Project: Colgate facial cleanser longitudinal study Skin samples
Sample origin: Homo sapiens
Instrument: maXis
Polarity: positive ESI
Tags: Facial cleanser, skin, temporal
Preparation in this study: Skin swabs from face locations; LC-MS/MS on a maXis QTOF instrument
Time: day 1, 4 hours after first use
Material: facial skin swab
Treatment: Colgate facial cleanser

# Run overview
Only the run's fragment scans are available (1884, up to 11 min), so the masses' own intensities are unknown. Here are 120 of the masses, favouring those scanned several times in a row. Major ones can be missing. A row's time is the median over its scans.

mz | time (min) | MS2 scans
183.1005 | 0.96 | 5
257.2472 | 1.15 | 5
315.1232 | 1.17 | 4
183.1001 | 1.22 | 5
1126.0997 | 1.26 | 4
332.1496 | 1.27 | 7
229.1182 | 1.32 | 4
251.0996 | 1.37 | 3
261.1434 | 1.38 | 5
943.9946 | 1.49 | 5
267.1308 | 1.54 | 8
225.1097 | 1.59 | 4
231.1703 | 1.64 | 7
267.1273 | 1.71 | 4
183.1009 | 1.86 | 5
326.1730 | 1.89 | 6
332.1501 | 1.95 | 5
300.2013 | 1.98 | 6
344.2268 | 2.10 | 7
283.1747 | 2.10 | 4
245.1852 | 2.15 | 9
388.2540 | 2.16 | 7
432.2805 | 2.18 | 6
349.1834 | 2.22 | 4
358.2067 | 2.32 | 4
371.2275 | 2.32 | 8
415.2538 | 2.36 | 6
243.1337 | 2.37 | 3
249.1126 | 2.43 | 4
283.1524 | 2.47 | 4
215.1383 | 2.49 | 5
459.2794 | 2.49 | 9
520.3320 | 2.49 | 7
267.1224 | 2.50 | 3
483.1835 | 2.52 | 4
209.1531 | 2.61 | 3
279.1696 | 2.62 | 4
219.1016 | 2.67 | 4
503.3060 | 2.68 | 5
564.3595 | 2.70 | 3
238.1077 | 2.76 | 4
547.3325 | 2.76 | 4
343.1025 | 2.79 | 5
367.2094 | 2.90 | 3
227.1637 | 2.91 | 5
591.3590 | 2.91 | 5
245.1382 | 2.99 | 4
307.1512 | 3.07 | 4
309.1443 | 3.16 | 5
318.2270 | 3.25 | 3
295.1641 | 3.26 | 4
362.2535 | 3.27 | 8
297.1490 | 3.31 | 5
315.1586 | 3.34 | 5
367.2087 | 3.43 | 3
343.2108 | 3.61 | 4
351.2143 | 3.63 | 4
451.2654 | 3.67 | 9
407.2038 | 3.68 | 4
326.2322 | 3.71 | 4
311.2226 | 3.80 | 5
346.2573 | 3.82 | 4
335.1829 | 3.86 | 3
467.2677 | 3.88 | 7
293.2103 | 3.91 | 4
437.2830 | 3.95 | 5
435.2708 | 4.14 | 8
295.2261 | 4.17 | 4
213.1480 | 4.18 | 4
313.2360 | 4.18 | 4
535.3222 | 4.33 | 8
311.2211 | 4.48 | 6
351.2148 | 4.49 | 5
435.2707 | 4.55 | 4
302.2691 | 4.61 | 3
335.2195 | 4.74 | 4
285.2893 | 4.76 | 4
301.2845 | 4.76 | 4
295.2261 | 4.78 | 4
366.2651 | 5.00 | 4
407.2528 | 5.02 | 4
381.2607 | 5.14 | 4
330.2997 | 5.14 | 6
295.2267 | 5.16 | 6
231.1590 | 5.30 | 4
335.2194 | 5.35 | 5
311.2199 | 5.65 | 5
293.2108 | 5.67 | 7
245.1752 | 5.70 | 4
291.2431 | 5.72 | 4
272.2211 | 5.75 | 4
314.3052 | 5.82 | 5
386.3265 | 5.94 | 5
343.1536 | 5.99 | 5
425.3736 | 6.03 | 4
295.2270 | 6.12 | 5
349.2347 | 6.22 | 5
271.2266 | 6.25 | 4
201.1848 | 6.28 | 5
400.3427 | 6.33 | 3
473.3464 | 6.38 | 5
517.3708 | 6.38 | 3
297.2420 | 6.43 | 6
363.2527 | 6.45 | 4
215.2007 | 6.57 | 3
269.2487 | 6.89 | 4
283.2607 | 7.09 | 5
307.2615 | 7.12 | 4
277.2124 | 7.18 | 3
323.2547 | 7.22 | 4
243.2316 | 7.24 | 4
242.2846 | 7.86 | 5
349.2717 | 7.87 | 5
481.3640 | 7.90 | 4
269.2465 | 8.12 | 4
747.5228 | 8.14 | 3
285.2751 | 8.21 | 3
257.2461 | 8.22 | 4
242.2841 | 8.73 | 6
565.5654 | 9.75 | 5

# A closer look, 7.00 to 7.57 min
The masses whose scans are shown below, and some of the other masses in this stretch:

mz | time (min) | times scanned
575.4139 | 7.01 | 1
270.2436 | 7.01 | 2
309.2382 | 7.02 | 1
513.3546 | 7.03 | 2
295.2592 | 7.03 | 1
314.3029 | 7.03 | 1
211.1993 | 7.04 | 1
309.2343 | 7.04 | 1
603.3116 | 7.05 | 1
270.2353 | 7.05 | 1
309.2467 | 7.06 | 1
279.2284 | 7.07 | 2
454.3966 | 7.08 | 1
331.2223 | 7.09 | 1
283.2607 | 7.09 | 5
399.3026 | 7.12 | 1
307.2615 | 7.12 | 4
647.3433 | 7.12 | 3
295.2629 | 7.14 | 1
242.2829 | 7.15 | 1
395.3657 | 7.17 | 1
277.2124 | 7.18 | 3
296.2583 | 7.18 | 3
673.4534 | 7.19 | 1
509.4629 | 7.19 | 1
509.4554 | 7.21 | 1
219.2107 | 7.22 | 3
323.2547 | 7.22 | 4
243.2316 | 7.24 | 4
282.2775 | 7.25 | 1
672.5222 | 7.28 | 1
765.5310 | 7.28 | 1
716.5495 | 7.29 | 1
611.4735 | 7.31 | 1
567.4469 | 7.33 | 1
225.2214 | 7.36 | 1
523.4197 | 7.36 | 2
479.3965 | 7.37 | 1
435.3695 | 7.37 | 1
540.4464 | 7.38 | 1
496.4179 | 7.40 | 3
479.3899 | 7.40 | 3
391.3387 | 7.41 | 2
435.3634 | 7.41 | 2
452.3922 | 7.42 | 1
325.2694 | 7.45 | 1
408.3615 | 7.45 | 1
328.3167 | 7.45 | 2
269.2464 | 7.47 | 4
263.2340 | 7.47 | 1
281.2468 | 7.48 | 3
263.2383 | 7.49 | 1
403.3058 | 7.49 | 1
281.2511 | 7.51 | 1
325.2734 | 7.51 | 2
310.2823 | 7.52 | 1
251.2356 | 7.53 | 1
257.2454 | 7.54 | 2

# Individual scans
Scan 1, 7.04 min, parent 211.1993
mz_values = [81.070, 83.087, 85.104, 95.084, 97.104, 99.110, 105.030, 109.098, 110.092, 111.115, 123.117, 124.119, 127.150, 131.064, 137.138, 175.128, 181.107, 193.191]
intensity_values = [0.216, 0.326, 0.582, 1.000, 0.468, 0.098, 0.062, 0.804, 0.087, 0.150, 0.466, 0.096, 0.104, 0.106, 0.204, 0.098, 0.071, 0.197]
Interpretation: No annotation.

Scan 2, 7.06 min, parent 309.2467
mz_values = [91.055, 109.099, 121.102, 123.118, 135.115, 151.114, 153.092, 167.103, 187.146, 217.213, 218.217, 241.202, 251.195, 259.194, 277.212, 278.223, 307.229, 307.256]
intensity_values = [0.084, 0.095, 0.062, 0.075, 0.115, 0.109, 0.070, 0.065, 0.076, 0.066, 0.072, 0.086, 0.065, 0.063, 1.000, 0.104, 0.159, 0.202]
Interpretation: By mass alone: 91.055 C7H7+.

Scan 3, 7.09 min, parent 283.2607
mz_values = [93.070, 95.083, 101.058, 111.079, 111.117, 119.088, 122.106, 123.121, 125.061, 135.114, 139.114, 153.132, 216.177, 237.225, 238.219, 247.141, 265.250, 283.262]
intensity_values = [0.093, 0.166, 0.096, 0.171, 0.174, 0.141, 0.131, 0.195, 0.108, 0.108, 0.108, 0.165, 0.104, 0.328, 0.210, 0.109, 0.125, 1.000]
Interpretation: Composition C18H35O2+; not identified further. A better scan would help confirm this.

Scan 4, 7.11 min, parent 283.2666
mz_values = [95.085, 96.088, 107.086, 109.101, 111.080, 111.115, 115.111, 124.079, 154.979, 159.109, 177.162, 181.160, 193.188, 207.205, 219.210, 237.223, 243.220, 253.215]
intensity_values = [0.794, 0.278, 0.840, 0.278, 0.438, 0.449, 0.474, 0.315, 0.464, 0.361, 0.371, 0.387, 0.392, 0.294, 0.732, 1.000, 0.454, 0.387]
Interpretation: Unknown.

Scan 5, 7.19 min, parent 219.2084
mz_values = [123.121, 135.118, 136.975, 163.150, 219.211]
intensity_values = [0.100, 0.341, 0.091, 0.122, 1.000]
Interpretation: Best ion formula, uncertain: C16H27+. A better scan would help confirm this.

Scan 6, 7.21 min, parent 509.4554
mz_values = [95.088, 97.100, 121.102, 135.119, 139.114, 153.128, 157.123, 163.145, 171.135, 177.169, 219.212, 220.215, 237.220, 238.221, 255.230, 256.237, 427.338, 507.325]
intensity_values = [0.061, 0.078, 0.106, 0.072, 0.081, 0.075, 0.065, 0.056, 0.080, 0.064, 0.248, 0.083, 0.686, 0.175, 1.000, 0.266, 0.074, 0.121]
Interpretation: Composition C32H61O4+; not identified further.
Peak formulas, by exact mass:
  255.230 = C16H31O2+
  237.220 = C16H29O+
  219.212 = C16H27+
  157.123 = C9H17O2+
  153.128 = C10H17O+
  121.102 = C9H13+
  97.100 = C7H13+

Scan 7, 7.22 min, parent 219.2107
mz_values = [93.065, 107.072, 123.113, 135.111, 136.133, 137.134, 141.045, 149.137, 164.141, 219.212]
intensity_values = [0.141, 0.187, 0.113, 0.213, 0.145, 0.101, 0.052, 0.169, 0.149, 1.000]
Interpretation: Best ion formula, uncertain: C16H27+.

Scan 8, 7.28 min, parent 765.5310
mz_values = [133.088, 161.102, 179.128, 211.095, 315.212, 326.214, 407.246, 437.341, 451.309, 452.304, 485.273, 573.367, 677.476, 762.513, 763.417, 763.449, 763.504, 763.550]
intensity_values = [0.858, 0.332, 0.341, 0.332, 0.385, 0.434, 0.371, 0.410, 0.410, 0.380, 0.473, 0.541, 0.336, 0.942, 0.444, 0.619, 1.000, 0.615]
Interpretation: Best ion formula, uncertain: C38H78NaO13+. This ion alone may not settle the call.

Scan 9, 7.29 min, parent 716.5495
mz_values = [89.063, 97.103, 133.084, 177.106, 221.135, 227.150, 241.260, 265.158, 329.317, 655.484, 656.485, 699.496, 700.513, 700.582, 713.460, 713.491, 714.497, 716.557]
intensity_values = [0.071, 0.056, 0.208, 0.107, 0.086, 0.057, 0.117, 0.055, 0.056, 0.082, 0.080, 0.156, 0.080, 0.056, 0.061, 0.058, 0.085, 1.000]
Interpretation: Composition C36H78NO12+; not identified further. A better scan would help confirm this.

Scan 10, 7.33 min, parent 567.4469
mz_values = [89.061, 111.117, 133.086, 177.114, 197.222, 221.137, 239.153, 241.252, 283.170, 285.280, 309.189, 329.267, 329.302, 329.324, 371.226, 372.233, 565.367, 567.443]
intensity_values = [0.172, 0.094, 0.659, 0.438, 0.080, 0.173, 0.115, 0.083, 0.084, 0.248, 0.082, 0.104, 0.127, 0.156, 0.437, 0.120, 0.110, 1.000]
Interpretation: C30H63O9+; most likely C30H62O9 as [M+H]+. No structure assigned. Likely class: Organooxygen compounds.
Peak formulas, by exact mass:
  567.443 = precursor
  371.226 = C16H35O9+
  329.302 = C20H41O3+
  309.189 = C14H29O7+
  285.280 = C18H37O2+
  241.252 = C16H33O+
  221.137 = C10H21O5+
  133.086 = C6H13O3+
  111.117 = C8H15+
Chance of each structure for C30H62O9 [M+H]+:
  CCCCCCCCCCCCCCOCCOCCOCCOCCOCCOCCOCCOCCO 49%
  something else 51%

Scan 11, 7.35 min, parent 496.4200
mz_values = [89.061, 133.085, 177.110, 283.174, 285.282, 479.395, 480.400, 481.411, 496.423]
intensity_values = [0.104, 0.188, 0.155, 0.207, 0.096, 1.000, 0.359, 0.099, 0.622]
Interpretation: Best ion formula, uncertain: C26H58NO7+. This ion alone may not settle the call.
Peak formulas, by exact mass:
  496.423 = precursor
  479.395 = C26H55O7+ (NH3 lost)
  283.174 = C12H27O7+

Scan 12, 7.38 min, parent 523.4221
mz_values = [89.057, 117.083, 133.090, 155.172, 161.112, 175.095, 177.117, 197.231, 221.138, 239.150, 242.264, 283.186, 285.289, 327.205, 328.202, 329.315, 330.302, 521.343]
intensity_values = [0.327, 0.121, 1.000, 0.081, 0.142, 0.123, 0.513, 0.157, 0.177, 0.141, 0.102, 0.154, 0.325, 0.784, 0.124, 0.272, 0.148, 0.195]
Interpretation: Best ion formula, uncertain: C28H59O8+. A better scan would help confirm this. Some main peaks are unassigned, so the spectrum may be mixed.

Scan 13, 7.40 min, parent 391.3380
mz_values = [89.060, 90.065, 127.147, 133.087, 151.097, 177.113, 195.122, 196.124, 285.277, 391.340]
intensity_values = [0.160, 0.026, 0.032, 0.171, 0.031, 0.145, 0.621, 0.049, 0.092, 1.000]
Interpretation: C22H47O5+; most likely C22H46O5 as [M+H]+. No structure assigned. Likely class: Organooxygen compounds.
Peak formulas, by exact mass:
  391.340 = precursor
  285.277 = C18H37O2+
  195.122 = C8H19O5+
  151.097 = C6H15O4+
  127.147 = C9H19+
Chance of each structure for C22H46O5 [M+H]+:
  2-[2-[2-(2-tetradecoxyethoxy)ethoxy]ethoxy]ethanol, CCCCCCCCCCCCCCOCCOCCOCCOCCO 48%
  something else 52%

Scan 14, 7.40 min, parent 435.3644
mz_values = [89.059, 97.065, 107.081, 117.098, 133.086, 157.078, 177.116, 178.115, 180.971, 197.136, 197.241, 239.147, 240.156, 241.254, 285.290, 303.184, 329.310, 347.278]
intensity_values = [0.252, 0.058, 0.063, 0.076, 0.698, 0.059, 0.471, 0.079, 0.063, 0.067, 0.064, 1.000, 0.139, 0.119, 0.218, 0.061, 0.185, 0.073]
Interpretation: By mass alone: 107.081 C3H11N2O2+, 89.059 C4H9O2+. Commonly read as 89.059 (polyethylene glycol unit), though other structures fit.

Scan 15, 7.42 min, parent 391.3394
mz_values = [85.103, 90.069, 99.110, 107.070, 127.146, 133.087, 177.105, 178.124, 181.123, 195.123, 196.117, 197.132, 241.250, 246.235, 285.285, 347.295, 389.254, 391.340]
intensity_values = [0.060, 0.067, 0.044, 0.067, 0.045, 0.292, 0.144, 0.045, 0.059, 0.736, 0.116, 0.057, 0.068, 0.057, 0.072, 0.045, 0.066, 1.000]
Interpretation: C22H47O5+; most likely C22H46O5 as [M+H]+. No structure assigned. Likely class: Organooxygen compounds. A better scan would help confirm this.
Peak formulas, by exact mass:
  391.340 = precursor
  241.250 = C16H33O+
  195.123 = C8H19O5+
  181.123 = C11H17O2+
  107.070 = C4H11O3+
Chance of each structure for C22H46O5 [M+H]+:
  2-[2-[2-(2-tetradecoxyethoxy)ethoxy]ethoxy]ethanol, CCCCCCCCCCCCCCOCCOCCOCCOCCO 47%
  something else 53%

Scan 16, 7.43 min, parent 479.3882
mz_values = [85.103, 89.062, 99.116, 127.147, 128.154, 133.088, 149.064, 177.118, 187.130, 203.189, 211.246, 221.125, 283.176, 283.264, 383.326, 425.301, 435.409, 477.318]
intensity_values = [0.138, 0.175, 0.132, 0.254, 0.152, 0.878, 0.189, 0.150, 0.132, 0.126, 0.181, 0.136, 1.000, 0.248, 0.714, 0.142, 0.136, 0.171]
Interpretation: By mass alone: 127.147 C9H19+, 99.116 C7H15+.

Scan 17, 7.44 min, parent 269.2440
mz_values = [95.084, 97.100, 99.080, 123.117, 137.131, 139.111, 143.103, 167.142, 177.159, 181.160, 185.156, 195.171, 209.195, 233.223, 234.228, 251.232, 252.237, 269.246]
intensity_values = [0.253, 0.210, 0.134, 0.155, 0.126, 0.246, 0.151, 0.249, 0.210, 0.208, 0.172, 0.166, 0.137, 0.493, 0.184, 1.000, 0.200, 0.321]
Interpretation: Losses from the precursor: 2 H2O to 233.223. By mass alone: 97.100 C7H13+.

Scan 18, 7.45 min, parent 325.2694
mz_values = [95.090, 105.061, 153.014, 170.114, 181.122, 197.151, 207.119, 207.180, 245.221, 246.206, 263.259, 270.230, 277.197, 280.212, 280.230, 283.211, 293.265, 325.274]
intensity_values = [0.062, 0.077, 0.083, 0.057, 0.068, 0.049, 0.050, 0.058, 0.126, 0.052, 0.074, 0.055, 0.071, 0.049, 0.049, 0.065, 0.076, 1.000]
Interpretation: Composition C18H38NaO3+; not identified further. This ion alone may not settle the call.

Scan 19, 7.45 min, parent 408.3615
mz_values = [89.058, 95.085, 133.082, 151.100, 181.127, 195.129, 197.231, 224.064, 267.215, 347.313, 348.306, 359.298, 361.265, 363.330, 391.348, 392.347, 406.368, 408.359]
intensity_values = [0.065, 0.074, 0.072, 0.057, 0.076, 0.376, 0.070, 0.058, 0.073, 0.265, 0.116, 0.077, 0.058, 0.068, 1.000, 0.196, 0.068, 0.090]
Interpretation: By mass alone: 95.085 C7H11+.

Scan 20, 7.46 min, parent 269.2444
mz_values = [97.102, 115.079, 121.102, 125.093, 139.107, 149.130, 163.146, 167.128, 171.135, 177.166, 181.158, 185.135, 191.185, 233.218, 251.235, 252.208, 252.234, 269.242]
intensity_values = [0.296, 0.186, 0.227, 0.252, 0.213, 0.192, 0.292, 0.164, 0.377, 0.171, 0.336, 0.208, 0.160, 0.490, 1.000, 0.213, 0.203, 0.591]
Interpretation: Losses from the precursor: H2O to 251.235.

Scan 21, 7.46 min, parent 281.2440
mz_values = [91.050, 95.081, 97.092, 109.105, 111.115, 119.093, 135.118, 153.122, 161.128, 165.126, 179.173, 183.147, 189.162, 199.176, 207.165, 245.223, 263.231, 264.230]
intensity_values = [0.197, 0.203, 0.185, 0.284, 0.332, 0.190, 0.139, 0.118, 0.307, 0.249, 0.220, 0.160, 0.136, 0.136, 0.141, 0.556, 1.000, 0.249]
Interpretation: Losses from the precursor: 2 H2O to 245.223.

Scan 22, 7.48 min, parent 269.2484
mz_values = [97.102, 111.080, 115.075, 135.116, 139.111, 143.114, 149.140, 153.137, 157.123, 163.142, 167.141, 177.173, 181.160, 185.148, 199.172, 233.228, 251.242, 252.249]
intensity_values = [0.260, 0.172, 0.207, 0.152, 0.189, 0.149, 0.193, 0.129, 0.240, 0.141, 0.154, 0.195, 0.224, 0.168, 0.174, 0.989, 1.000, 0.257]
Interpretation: Losses from the precursor: 2 H2O to 233.228. By mass alone: 157.123 C9H17O2+, 97.102 C7H13+.

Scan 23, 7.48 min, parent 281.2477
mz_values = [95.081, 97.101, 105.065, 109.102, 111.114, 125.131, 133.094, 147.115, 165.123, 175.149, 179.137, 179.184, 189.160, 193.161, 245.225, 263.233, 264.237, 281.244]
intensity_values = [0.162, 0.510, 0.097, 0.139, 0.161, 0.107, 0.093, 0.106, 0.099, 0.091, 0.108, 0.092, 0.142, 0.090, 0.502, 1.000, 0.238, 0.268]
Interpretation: Composition C18H33O2+; not identified further. Some main peaks are unassigned, so the spectrum may be mixed.

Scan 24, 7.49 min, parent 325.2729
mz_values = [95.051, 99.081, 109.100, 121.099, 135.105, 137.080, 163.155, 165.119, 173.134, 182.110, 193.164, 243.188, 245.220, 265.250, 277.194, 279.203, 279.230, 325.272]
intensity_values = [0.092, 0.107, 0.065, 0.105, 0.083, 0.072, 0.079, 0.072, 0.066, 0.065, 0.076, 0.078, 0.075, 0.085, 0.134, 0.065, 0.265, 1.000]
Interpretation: Best ion formula, uncertain: C20H37O3+.

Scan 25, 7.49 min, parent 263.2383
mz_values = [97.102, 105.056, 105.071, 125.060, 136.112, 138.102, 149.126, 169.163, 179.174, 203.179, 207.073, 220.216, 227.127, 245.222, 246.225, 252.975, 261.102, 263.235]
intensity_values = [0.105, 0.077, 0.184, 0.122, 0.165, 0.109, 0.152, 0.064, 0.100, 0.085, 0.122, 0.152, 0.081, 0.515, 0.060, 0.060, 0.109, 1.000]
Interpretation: Composition C18H31O+; not identified further. A better scan would help confirm this.

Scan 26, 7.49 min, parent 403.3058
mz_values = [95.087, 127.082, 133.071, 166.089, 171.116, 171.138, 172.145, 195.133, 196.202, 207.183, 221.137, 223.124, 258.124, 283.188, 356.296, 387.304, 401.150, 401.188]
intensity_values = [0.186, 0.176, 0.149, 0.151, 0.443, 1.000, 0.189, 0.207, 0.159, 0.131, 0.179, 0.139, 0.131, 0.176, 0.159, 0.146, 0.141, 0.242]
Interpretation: Best ion formula, uncertain: C22H43O6+. Some main peaks are unassigned, so the spectrum may be mixed.

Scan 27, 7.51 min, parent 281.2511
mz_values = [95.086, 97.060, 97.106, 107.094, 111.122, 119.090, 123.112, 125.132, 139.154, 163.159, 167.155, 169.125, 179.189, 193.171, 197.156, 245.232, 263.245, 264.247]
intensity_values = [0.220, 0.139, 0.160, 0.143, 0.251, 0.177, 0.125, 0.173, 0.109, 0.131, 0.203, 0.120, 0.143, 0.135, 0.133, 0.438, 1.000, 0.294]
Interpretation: Unknown.

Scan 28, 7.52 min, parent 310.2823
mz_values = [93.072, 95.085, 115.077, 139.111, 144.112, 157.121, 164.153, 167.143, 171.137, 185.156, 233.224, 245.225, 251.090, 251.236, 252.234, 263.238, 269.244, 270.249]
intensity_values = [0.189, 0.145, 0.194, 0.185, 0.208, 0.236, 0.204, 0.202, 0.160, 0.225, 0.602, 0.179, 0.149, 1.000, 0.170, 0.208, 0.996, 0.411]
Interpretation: By mass alone: 144.112 C6H14N3O+.

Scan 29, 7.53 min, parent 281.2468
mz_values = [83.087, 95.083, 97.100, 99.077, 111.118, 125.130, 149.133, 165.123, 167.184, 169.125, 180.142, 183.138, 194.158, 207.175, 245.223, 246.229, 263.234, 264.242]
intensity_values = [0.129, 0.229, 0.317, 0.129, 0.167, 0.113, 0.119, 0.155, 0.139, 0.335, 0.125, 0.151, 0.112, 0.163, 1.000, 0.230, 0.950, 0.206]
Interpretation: Composition C18H33O2+; not identified further. A better scan would help confirm this.

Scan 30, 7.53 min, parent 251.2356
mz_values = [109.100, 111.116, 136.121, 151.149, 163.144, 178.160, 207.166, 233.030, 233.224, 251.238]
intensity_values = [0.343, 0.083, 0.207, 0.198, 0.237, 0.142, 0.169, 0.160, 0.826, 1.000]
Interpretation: C17H31O+; most likely C17H30O as [M+H]+. No structure assigned.
Peak formulas, by exact mass:
  251.238 = precursor
  233.224 = C17H29+ (H2O lost)
  151.149 = C11H19+
  111.116 = C8H15+
  109.100 = C8H13+

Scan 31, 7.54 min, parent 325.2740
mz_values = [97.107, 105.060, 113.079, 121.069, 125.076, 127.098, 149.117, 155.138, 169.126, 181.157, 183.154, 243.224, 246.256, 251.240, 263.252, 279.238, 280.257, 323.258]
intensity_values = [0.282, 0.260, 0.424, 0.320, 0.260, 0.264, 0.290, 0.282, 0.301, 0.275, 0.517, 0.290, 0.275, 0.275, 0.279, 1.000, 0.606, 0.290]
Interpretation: Composition C20H37O3+; not identified further. A better scan would help confirm this. Some main peaks are unassigned, so the spectrum may be mixed.

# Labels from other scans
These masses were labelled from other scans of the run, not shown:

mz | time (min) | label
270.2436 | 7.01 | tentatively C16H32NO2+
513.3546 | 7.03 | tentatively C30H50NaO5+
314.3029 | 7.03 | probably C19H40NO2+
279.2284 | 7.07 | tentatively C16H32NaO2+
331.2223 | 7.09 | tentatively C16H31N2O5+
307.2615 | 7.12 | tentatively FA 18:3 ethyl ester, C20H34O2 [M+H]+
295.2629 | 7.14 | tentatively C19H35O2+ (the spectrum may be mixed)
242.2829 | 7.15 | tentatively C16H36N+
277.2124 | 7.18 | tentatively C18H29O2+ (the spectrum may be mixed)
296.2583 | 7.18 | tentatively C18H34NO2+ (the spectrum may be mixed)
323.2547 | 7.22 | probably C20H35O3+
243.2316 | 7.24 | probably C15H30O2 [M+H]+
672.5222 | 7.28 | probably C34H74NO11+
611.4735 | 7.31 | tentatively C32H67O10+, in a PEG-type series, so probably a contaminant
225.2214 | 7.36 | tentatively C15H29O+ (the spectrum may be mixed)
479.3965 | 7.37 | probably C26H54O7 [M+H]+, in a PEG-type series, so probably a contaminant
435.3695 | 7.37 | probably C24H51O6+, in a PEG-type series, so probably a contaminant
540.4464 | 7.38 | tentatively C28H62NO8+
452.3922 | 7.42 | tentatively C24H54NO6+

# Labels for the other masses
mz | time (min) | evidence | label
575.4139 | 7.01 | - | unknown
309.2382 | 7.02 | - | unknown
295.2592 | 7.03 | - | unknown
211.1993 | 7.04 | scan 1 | unknown
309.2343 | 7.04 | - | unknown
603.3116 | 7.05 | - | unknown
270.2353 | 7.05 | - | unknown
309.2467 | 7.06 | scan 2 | unknown
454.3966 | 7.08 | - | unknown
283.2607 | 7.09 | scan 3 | probably C18H35O2+
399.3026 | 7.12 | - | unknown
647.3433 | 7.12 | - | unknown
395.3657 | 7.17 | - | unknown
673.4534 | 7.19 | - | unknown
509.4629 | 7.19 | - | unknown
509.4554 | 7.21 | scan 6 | C32H61O4+
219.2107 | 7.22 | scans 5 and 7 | tentatively C16H27+
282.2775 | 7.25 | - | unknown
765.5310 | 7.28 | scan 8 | tentatively C38H78NaO13+
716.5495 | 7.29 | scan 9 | probably C36H78NO12+
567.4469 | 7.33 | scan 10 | probably C30H62O9 [M+H]+, in a PEG-type series, so probably a contaminant
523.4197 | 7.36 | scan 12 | tentatively C28H59O8+ (the spectrum may be mixed), in a PEG-type series, so probably a contaminant
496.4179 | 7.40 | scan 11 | tentatively C26H58NO7+
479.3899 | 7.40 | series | likely a PEG-type polymer or detergent, one of a series with steps of C2H4O
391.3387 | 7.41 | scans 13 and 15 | probably C22H46O5 [M+H]+, in a PEG-type series, so probably a contaminant
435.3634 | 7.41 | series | likely a PEG-type polymer or detergent, one of a series with steps of C2H4O
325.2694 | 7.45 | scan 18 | probably C18H38NaO3+
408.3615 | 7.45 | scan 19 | unknown
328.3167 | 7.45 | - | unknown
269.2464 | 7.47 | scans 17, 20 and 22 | unknown
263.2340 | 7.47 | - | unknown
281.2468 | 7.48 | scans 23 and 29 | probably C18H33O2+ (the spectrum may be mixed)
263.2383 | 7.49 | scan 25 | probably C18H31O+
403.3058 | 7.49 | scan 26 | tentatively C22H43O6+ (the spectrum may be mixed)
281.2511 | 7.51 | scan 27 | unknown
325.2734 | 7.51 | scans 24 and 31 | tentatively C20H37O3+
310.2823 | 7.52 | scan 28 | unknown
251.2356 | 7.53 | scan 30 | probably C17H30O [M+H]+
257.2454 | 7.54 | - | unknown